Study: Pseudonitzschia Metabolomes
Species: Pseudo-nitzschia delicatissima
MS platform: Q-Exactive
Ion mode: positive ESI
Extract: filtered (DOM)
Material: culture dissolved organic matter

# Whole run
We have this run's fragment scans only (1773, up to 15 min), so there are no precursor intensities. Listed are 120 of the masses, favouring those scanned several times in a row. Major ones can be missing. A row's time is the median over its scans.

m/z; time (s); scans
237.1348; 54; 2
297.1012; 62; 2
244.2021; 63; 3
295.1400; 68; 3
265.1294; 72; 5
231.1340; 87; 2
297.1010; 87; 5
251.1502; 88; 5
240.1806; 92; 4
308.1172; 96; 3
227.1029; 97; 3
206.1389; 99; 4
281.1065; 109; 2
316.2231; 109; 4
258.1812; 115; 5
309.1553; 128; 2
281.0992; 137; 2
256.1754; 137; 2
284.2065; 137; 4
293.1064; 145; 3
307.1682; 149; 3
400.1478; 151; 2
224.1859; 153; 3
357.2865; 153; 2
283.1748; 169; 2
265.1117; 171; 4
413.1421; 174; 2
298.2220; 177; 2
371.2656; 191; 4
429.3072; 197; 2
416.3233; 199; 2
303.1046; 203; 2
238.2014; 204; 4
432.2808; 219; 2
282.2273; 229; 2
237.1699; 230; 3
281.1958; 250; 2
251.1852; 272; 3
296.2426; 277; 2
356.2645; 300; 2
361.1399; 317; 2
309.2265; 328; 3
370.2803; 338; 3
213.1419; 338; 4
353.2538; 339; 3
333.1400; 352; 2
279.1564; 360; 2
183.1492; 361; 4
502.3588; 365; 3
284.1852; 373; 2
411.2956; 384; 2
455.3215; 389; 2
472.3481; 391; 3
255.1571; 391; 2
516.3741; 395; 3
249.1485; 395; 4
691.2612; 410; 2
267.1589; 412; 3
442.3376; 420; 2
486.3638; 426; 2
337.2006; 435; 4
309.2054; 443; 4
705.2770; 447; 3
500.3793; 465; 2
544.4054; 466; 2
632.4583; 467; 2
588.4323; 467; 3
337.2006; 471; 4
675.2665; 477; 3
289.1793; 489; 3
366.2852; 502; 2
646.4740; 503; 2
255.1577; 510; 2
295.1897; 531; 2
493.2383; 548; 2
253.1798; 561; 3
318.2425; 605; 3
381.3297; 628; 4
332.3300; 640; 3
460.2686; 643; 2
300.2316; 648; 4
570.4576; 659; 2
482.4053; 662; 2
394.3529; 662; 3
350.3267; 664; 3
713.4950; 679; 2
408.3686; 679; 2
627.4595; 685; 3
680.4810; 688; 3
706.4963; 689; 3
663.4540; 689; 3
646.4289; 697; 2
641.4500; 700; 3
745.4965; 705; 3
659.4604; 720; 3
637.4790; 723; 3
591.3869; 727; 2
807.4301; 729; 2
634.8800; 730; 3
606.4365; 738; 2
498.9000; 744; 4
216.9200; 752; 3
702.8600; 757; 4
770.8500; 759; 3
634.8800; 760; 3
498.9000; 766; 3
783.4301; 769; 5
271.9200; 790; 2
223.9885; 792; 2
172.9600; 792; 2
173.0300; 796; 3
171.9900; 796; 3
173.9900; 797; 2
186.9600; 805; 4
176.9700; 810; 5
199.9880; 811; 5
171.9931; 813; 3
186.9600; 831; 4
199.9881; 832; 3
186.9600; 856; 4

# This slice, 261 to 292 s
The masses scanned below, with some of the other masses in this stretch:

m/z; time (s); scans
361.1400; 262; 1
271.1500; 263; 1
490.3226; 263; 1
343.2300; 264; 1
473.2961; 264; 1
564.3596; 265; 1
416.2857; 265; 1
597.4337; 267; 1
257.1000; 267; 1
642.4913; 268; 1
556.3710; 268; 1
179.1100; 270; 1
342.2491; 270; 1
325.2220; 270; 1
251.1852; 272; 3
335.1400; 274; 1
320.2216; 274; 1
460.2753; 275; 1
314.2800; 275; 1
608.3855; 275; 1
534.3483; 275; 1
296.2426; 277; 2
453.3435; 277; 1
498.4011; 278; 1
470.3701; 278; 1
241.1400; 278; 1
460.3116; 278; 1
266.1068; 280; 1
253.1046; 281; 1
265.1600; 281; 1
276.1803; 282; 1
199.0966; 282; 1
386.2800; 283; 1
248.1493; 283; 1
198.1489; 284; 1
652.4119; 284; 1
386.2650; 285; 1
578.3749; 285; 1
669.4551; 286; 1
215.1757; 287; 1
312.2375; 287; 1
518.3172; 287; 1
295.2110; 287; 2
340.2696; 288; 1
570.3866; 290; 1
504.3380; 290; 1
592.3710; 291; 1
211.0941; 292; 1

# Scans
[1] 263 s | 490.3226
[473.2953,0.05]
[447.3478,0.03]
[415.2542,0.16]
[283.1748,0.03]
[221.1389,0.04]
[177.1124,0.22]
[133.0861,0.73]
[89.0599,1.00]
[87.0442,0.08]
[M+NH4]+ of C21H44O11, probably COCCOCCOCCOCCOCCOCCOCCOCCOCCOCCO. (p = 0.72). Class: Organooxygen compounds.
Peak assignments:
- 87.0442 C4H7O2+
- 89.0599 C4H9O2+
- 133.0861 C6H13O3+
- 177.1124 C8H17O4+
- 221.1389 C10H21O5+
- 415.2542 C18H39O10+ (C3H9NO lost)
- 473.2953 C21H45O11+ (NH3 lost)
Candidates for C21H44O11 [M+NH4]+, with the chance of each:
- 72% COCCOCCOCCOCCOCCOCCOCCOCCOCCOCCO
- 28% none of these

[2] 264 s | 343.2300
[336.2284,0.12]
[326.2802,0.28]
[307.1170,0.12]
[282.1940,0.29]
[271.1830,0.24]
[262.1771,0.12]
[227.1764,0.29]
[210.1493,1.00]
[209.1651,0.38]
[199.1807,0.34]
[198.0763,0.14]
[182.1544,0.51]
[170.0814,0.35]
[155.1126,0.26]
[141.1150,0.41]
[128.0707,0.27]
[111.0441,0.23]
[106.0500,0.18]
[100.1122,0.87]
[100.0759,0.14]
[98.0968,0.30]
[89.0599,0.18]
Low-mass fragments fit 128.0707 C6H10NO2+, 111.0441 C6H7O2+, 106.0500 C3H8NO3+, 100.1122 C6H14N+, 100.0759 C5H10NO+, 98.0968 C6H12N+, 89.0599 C4H9O2+. No formula scored well. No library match.

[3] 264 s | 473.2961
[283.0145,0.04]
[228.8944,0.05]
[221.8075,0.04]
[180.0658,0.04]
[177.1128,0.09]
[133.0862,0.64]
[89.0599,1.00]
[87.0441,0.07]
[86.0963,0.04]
Appears at about the same time as scan 1, and the two masses fit one molecule, C21H44O11, as [M+NH4]+ there and [M+H]+ here. The ion is then C21H45O11+.
Peak assignments:
- 87.0441 C4H7O2+
- 89.0599 C4H9O2+
- 133.0862 C6H13O3+
- 177.1128 C8H17O4+

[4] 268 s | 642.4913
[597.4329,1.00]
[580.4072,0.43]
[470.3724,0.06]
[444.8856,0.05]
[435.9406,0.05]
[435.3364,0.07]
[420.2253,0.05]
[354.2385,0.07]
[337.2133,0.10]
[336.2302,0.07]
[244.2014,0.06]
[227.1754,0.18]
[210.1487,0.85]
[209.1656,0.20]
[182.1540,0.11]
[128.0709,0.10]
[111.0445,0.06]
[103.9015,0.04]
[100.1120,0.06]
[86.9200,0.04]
Neutral losses: C2H7N to 597.4329. Low-mass fragments fit 128.0709 C6H10NO2+, 111.0445 C6H7O2+, 100.1120 C6H14N+. No formula scored well. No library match.

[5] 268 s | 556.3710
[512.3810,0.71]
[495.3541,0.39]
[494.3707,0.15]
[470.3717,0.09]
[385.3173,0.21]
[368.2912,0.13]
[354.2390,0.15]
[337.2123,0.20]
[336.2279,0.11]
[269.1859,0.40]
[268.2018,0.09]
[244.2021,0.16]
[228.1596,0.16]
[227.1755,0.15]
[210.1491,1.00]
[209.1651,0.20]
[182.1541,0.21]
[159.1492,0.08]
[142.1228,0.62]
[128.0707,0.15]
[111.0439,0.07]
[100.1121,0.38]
Ion C27H50N5O7+, likely [M+H]+ of C27H49N5O7; structure open. (p = 0.84).
Peak assignments:
- 100.1121 C6H14N+
- 111.0439 C6H7O2+
- 128.0707 C6H10NO2+
- 142.1228 C8H16NO+
- 159.1492 C8H19N2O+
- 182.1541 C11H20NO+
- 209.1651 C12H21N2O+
- 210.1491 C12H20NO2+
- 227.1755 C12H23N2O2+
- 228.1596 C12H22NO3+
- 244.2021 C12H26N3O2+
- 268.2018 C14H26N3O2+
- 269.1859 C14H25N2O3+
- 336.2279 C18H30N3O3+
- 337.2123 C18H29N2O4+
- 354.2390 C18H32N3O4+
- 368.2912 C20H38N3O3+
- 385.3173 C20H41N4O3+
- 494.3707 C26H48N5O4+ (CH2O3 lost)
- 495.3541 C26H47N4O5+ (CH3NO2 lost)
- 512.3810 C26H50N5O5+ (CO2 lost)

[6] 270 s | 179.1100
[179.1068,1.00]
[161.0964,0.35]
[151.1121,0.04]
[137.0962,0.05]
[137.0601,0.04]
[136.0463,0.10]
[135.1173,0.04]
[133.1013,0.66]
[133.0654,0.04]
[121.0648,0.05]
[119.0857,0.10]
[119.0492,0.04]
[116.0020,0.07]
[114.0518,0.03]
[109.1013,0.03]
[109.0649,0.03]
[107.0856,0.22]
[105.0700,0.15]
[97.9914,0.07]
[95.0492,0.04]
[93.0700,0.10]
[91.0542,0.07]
No formula scored well. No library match.

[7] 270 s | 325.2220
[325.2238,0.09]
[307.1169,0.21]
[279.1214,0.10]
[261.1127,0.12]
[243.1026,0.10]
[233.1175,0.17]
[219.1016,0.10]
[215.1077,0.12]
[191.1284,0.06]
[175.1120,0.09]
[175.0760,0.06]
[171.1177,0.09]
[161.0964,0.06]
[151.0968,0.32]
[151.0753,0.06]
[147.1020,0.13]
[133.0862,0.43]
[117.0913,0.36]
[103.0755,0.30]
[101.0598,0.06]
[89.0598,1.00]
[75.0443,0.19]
Ion C15H33O7+, likely [M+H]+ of C15H32O7; structure open. (p = 0.88).
Peak assignments:
- 75.0443 C3H7O2+
- 89.0598 C4H9O2+
- 101.0598 C5H9O2+
- 103.0755 C5H11O2+
- 117.0913 C6H13O2+
- 133.0862 C6H13O3+
- 147.1020 C7H15O3+
- 151.0753 C9H11O2+
- 151.0968 C6H15O4+
- 161.0964 C11H13O+
- 171.1177 C13H15+
- 175.1120 C12H15O+
- 191.1284 C9H19O4+
- 325.2238 C15H33O7+ precursor

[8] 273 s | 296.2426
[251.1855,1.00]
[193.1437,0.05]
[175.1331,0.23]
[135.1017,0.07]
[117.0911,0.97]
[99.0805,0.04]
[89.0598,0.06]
[M+NH4]+ of C14H30O5; best candidate, uncertain: CCOCC(C)OCC(C)OCC(C)OCC(C)O. (p = 0.62). Class: Organooxygen compounds.
Peak assignments:
- 89.0598 C4H9O2+
- 117.0911 C6H13O2+
- 135.1017 C6H15O3+
- 193.1437 C9H21O4+
- 251.1855 C12H27O5+ (C2H7N lost)
Candidates for C14H30O5 [M+NH4]+, with the chance of each:
- 62% CCOCC(C)OCC(C)OCC(C)OCC(C)O
- 6% 2-[2-[2-(2-ethoxypropoxy)propoxy]propoxy]propan-1-ol, CCOC(C)COC(C)COC(C)COC(C)CO
- 32% none of these

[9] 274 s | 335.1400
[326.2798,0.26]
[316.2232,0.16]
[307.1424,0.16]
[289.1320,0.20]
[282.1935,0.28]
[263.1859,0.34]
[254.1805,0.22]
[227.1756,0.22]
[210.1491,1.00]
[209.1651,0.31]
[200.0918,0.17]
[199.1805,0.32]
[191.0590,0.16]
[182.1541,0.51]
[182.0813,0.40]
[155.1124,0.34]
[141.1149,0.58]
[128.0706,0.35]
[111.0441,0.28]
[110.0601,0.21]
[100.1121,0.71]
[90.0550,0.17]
Low-mass fragments fit 128.0706 C6H10NO2+, 111.0441 C6H7O2+, 110.0601 C6H8NO+, 100.1121 C6H14N+, 90.0550 C3H8NO2+. No formula scored well. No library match.

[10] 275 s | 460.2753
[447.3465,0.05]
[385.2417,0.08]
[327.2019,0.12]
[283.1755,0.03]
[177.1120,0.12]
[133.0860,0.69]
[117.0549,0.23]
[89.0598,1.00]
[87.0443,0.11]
Ion C19H42NO11+, likely [M+NH4]+ of C19H38O11; structure open. (p = 0.78).
Peak assignments:
- 87.0443 C4H7O2+
- 89.0598 C4H9O2+
- 117.0549 C5H9O3+
- 133.0860 C6H13O3+
- 177.1120 C8H17O4+
- 327.2019 C14H31O8+
Candidates for C19H38O11 [M+NH4]+, with the chance of each:
- 48% O=C(O)CCOCCOCCOCCOCCOCCOCCOCCOCCO
- 13% COC(=O)COCCOCCOCCOCCOCCOCCOCCOCCO
- 39% none of these

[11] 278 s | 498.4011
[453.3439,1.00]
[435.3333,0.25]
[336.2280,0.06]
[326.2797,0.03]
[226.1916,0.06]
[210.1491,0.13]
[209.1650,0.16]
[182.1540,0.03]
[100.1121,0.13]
Best ion formula, uncertain: C25H56NO8+. The call may need more than this one scan. (p = 0.56).
Peak assignments:
- 210.1491 C12H20NO2+
- 435.3333 C23H47O7+
- 453.3439 C23H49O8+ (C2H7N lost)
Candidates for C25H52O8 [M+NH4]+, with the chance of each:
- 35% CCCCCCCCCCCOCCOCCOCCOCCOCCOCCOCCO
- 65% none of these

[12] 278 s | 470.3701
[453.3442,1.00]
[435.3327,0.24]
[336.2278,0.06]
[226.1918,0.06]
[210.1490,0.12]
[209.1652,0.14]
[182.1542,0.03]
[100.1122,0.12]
[M+NH4]+ of C24H44N4O4; best candidate, uncertain: O=C1CCCCC(=O)NCCCCCCNC(=O)CCCCC(=O)NCCCCCCN1. (p = 0.68). Class: Lactams.
Peak assignments:
- 100.1122 C6H14N+
- 209.1652 C12H21N2O+
- 210.1490 C12H20NO2+
- 226.1918 C12H24N3O+
- 435.3327 C24H43N4O3+ (H2O + NH3 lost)
- 453.3442 C24H45N4O4+ (NH3 lost)
Candidates for C24H44N4O4 [M+NH4]+, with the chance of each:
- 68% O=C1CCCCC(=O)NCCCCCCNC(=O)CCCCC(=O)NCCCCCCN1
- 32% none of these

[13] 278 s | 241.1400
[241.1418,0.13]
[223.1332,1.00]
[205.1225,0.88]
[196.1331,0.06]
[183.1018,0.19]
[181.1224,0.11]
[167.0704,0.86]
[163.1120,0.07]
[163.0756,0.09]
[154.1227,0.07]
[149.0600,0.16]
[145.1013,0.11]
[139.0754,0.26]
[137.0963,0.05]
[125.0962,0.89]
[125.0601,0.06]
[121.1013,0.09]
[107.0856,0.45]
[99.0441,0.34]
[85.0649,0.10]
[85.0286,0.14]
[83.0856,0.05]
Low-mass fragments fit 85.0649 C5H9O+. No formula scored well. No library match.

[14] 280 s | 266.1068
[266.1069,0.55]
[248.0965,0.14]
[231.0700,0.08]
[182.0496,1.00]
[M+H]+ of C11H15N5OS, probably CSc1nc(NCC=C(C)CO)c2[nH]cnc2n1. (p = 0.80). Class: Imidazopyrimidines.
Peak assignments:
- 182.0496 C6H8N5S+ (C5H8O lost)
- 231.0700 C11H11N4S+ (H2O + NH3 lost)
- 248.0965 C11H14N5S+ (H2O lost)
- 266.1069 C11H16N5OS+ precursor
Candidates for C11H15N5OS [M+H]+, with the chance of each:
- 80% CSc1nc(NCC=C(C)CO)c2[nH]cnc2n1
- 20% none of these

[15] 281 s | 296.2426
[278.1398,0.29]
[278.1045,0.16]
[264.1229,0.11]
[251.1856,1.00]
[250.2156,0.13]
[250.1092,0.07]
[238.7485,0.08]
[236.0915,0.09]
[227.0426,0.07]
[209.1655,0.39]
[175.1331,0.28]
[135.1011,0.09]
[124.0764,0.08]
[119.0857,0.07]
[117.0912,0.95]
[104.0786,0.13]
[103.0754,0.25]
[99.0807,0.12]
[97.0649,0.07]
[M+NH4]+ of C14H30O5; best candidate, uncertain: CCOCC(C)OCC(C)OCC(C)OCC(C)O. (p = 0.56). Class: Organooxygen compounds. This scan alone may not settle the call.
Peak assignments:
- 97.0649 C6H9O+
- 99.0807 C6H11O+
- 103.0754 C5H11O2+
- 117.0912 C6H13O2+
- 119.0857 C9H11+
- 135.1011 C6H15O3+
- 251.1856 C12H27O5+ (C2H7N lost)
Candidates for C14H30O5 [M+NH4]+, with the chance of each:
- 56% CCOCC(C)OCC(C)OCC(C)OCC(C)O
- 5% 2-[2-[2-(2-ethoxypropoxy)propoxy]propoxy]propan-1-ol, CCOC(C)COC(C)COC(C)COC(C)CO
- 39% none of these

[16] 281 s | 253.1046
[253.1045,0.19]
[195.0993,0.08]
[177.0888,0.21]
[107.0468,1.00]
Best ion formula, uncertain: C11H18NaO5+. This scan alone may not settle the call. (p = 0.83).
Peak assignments:
- 107.0468 C5H8NaO+
- 177.0888 C9H14NaO2+ (C2H4O3 lost)
- 195.0993 C9H16NaO3+ (C2H2O2 lost)
- 253.1045 C11H18NaO5+ precursor

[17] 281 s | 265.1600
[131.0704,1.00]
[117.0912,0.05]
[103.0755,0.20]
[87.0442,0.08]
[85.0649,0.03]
Low-mass fragments fit 131.0704 C6H11O3+, 103.0755 C5H11O2+, 87.0442 C4H7O2+. No formula scored well. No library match.

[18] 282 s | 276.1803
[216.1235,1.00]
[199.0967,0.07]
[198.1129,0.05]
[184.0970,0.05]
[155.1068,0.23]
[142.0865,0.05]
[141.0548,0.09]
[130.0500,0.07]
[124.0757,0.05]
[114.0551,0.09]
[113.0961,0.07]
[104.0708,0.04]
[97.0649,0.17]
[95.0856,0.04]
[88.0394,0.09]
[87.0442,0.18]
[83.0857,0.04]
Best ion formula, uncertain: C13H26NO5+. This scan alone may not settle the call. (p = 0.80).
Peak assignments:
- 87.0442 C4H7O2+
- 88.0394 C3H6NO2+
- 95.0856 C7H11+
- 97.0649 C6H9O+
- 104.0708 C4H10NO2+
- 113.0961 C7H13O+
- 114.0551 C5H8NO2+
- 124.0757 C7H10NO+
- 130.0500 C5H8NO3+
- 141.0548 C7H9O3+
- 142.0865 C7H12NO2+
- 155.1068 C9H15O2+
- 198.1129 C10H16NO3+
- 199.0967 C10H15O4+
- 216.1235 C10H18NO4+ (C3H8O lost)

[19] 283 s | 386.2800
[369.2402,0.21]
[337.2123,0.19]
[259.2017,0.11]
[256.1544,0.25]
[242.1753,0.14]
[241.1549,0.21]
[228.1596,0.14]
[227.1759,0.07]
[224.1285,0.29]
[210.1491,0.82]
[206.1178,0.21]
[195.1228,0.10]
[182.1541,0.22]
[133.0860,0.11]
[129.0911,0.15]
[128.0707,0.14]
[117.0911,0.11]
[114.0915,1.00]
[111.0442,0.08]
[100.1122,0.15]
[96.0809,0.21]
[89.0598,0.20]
Low-mass fragments fit 133.0860 C6H13O3+, 129.0911 C7H13O2+, 128.0707 C6H10NO2+, 117.0911 C6H13O2+, 114.0915 C6H12NO+, 111.0442 C6H7O2+, 100.1122 C6H14N+, 96.0809 C6H10N+, 89.0598 C4H9O2+. No formula scored well. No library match.

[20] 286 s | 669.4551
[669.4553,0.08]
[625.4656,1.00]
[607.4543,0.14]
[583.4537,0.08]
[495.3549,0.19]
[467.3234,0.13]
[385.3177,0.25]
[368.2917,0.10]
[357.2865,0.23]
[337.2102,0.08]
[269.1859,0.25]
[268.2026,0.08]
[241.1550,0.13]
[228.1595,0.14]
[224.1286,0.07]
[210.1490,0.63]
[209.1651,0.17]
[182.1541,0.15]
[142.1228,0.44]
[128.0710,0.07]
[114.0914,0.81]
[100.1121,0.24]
Neutral losses: CO2 to 625.4656. Low-mass fragments fit 142.1228 C8H16NO+, 128.0710 C6H10NO2+, 114.0914 C6H12NO+, 100.1121 C6H14N+. No formula scored well. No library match.

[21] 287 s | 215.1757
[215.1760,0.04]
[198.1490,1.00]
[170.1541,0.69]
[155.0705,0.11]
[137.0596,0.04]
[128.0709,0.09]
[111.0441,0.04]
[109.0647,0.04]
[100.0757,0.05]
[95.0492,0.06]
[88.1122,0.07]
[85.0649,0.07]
[M+H]+ of C11H22N2O2; a weak lead is N'-pentylhexanediamide, CCCCCNC(=O)CCCCC(N)=O or something close to it. (p = 0.51).
Peak assignments:
- 85.0649 C5H9O+
- 88.1122 C5H14N+
- 95.0492 C6H7O+
- 100.0757 C5H10NO+
- 128.0709 C6H10NO2+ (C5H13N lost)
- 170.1541 C10H20NO+ (CH3NO lost)
- 198.1490 C11H20NO2+ (NH3 lost)
- 215.1760 C11H23N2O2+ precursor
Candidates for C11H22N2O2 [M+H]+, with the chance of each:
- 22% N'-pentylhexanediamide, CCCCCNC(=O)CCCCC(N)=O
- 3% N'-(3-methylbutyl)hexanediamide, CC(C)CCNC(=O)CCCCC(N)=O
- 75% none of these

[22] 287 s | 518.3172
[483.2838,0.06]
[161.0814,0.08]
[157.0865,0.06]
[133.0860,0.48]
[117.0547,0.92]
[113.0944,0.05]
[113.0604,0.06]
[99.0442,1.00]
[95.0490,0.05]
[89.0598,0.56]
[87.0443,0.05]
Ion C22H48NO12+, likely [M+NH4]+ of C22H44O12; structure open. This scan alone may not settle the call. (p = 0.82).
Peak assignments:
- 87.0443 C4H7O2+
- 89.0598 C4H9O2+
- 95.0490 C6H7O+
- 99.0442 C5H7O2+
- 113.0604 C6H9O2+
- 117.0547 C5H9O3+
- 133.0860 C6H13O3+
- 157.0865 C8H13O3+
- 161.0814 C7H13O4+

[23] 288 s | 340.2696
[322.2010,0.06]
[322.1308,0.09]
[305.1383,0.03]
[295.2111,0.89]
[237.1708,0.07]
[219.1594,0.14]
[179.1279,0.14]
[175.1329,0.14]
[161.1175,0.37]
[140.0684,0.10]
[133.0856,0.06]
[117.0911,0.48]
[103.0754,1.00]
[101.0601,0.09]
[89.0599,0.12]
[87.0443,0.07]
Best ion formula, uncertain: C16H38NO6+. (p = 0.53).
Peak assignments:
- 87.0443 C4H7O2+
- 89.0599 C4H9O2+
- 101.0601 C5H9O2+
- 103.0754 C5H11O2+
- 117.0911 C6H13O2+
- 133.0856 C6H13O3+
- 161.1175 C8H17O3+
- 175.1329 C9H19O3+
- 179.1279 C8H19O4+
- 237.1708 C11H25O5+
- 295.2111 C14H31O6+ (C2H7N lost)

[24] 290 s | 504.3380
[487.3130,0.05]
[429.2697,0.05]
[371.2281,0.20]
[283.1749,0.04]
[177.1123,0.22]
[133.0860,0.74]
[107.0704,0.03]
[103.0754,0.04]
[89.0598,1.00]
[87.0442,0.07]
[M+NH4]+ of C22H46O11; a weak lead is OCCOCCOCCOCCOCCCCOCCOCCOCCOCCOCCO or something close to it. (p = 0.52). Class: Organooxygen compounds.
Peak assignments:
- 87.0442 C4H7O2+
- 89.0598 C4H9O2+
- 133.0860 C6H13O3+
- 177.1123 C8H17O4+
- 371.2281 C16H35O9+
- 429.2697 C19H41O10+ (C3H9NO lost)
- 487.3130 C22H47O11+ (NH3 lost)

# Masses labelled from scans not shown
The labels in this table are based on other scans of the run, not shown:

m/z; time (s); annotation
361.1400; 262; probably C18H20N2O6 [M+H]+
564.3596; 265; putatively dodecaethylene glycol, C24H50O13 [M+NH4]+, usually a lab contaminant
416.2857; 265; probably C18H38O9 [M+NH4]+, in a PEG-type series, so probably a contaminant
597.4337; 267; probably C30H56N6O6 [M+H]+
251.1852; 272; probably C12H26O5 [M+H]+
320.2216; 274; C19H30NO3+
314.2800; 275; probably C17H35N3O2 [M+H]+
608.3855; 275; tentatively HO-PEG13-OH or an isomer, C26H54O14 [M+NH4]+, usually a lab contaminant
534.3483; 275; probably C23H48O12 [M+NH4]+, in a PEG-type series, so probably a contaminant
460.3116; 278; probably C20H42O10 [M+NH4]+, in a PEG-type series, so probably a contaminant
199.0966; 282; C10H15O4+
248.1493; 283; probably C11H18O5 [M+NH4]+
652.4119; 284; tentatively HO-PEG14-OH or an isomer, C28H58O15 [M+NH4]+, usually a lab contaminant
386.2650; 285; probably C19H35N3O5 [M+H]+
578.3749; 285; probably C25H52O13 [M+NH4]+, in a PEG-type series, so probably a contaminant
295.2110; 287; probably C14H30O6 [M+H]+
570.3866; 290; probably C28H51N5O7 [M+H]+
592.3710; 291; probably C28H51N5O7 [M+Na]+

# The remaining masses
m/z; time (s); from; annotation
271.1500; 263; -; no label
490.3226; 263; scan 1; likely COCCOCCOCCOCCOCCOCCOCCOCCOCCOCCO, C21H44O11 [M+NH4]+, usually a lab contaminant
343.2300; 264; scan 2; no label
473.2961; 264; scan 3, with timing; probably [M+H]+ of the molecule that gives 490.3226 (likely COCCOCCOCCOCCOCCOCCOCCOCCOCCOCCO), usually a lab contaminant
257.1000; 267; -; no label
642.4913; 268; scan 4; no label
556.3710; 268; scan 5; probably C27H49N5O7 [M+H]+
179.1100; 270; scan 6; no label
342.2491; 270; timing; probably [M+NH4]+ of the molecule that gives 325.2220 (C15H32O7)
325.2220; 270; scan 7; probably C15H32O7 [M+H]+
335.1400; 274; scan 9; no label
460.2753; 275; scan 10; probably C19H38O11 [M+NH4]+
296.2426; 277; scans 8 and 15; tentatively CCOCC(C)OCC(C)OCC(C)OCC(C)O, C14H30O5 [M+NH4]+, usually a lab contaminant
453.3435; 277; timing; probably [M+H]+ of the molecule that gives 470.3701 (tentatively O=C1CCCCC(=O)NCCCCCCNC(=O)CCCCC(=O)NCCCCCCN1), usually a lab contaminant
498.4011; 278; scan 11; tentatively C25H56NO8+
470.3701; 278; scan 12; tentatively O=C1CCCCC(=O)NCCCCCCNC(=O)CCCCC(=O)NCCCCCCN1, C24H44N4O4 [M+NH4]+, usually a lab contaminant
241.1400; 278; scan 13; no label
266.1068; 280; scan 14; likely CSc1nc(NCC=C(C)CO)c2[nH]cnc2n1, C11H15N5OS [M+H]+
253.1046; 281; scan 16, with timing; probably [M+Na]+ of the molecule that gives 248.1493 (C11H18O5)
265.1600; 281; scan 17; no label
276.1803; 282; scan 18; tentatively C13H26NO5+
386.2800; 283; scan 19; no label
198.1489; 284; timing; probably [M+H-NH3]+ of the molecule that gives 215.1757 (tentatively N'-pentylhexanediamide or an isomer)
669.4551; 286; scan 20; no label
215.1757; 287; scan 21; tentatively N'-pentylhexanediamide or an isomer, C11H22N2O2 [M+H]+
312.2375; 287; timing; probably [M+NH4]+ of the molecule that gives 295.2110 (C14H30O6)
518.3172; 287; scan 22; probably C22H44O12 [M+NH4]+
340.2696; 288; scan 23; tentatively C16H38NO6+
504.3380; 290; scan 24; tentatively OCCOCCOCCOCCOCCCCOCCOCCOCCOCCOCCO or an isomer, C22H46O11 [M+NH4]+, usually a lab contaminant
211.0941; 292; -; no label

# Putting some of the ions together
- At 263 s, 2 masses probably come from one molecule, likely COCCOCCOCCOCCOCCOCCOCCOCCOCCOCCO (C21H44O11), usually a lab contaminant: 490.3226 [M+NH4]+ and 473.2961 [M+H]+.
- At 270 s, 2 masses probably come from one molecule, C15H32O7: 325.2220 [M+H]+ and 342.2491 [M+NH4]+.
- At 278 s, 2 masses probably come from one molecule, tentatively O=C1CCCCC(=O)NCCCCCCNC(=O)CCCCC(=O)NCCCCCCN1 (C24H44N4O4), usually a lab contaminant: 470.3701 [M+NH4]+ and 453.3435 [M+H]+.
- At 283 s, 2 masses probably come from one molecule, C11H18O5: 248.1493 [M+NH4]+ and 253.1046 [M+Na]+.
- At 287 s, 2 masses probably come from one molecule, tentatively N'-pentylhexanediamide or an isomer (C11H22N2O2): 215.1757 [M+H]+ and 198.1489 [M+H-NH3]+.
- At 287 s, 2 masses probably come from one molecule, C14H30O6: 295.2110 [M+H]+ and 312.2375 [M+NH4]+.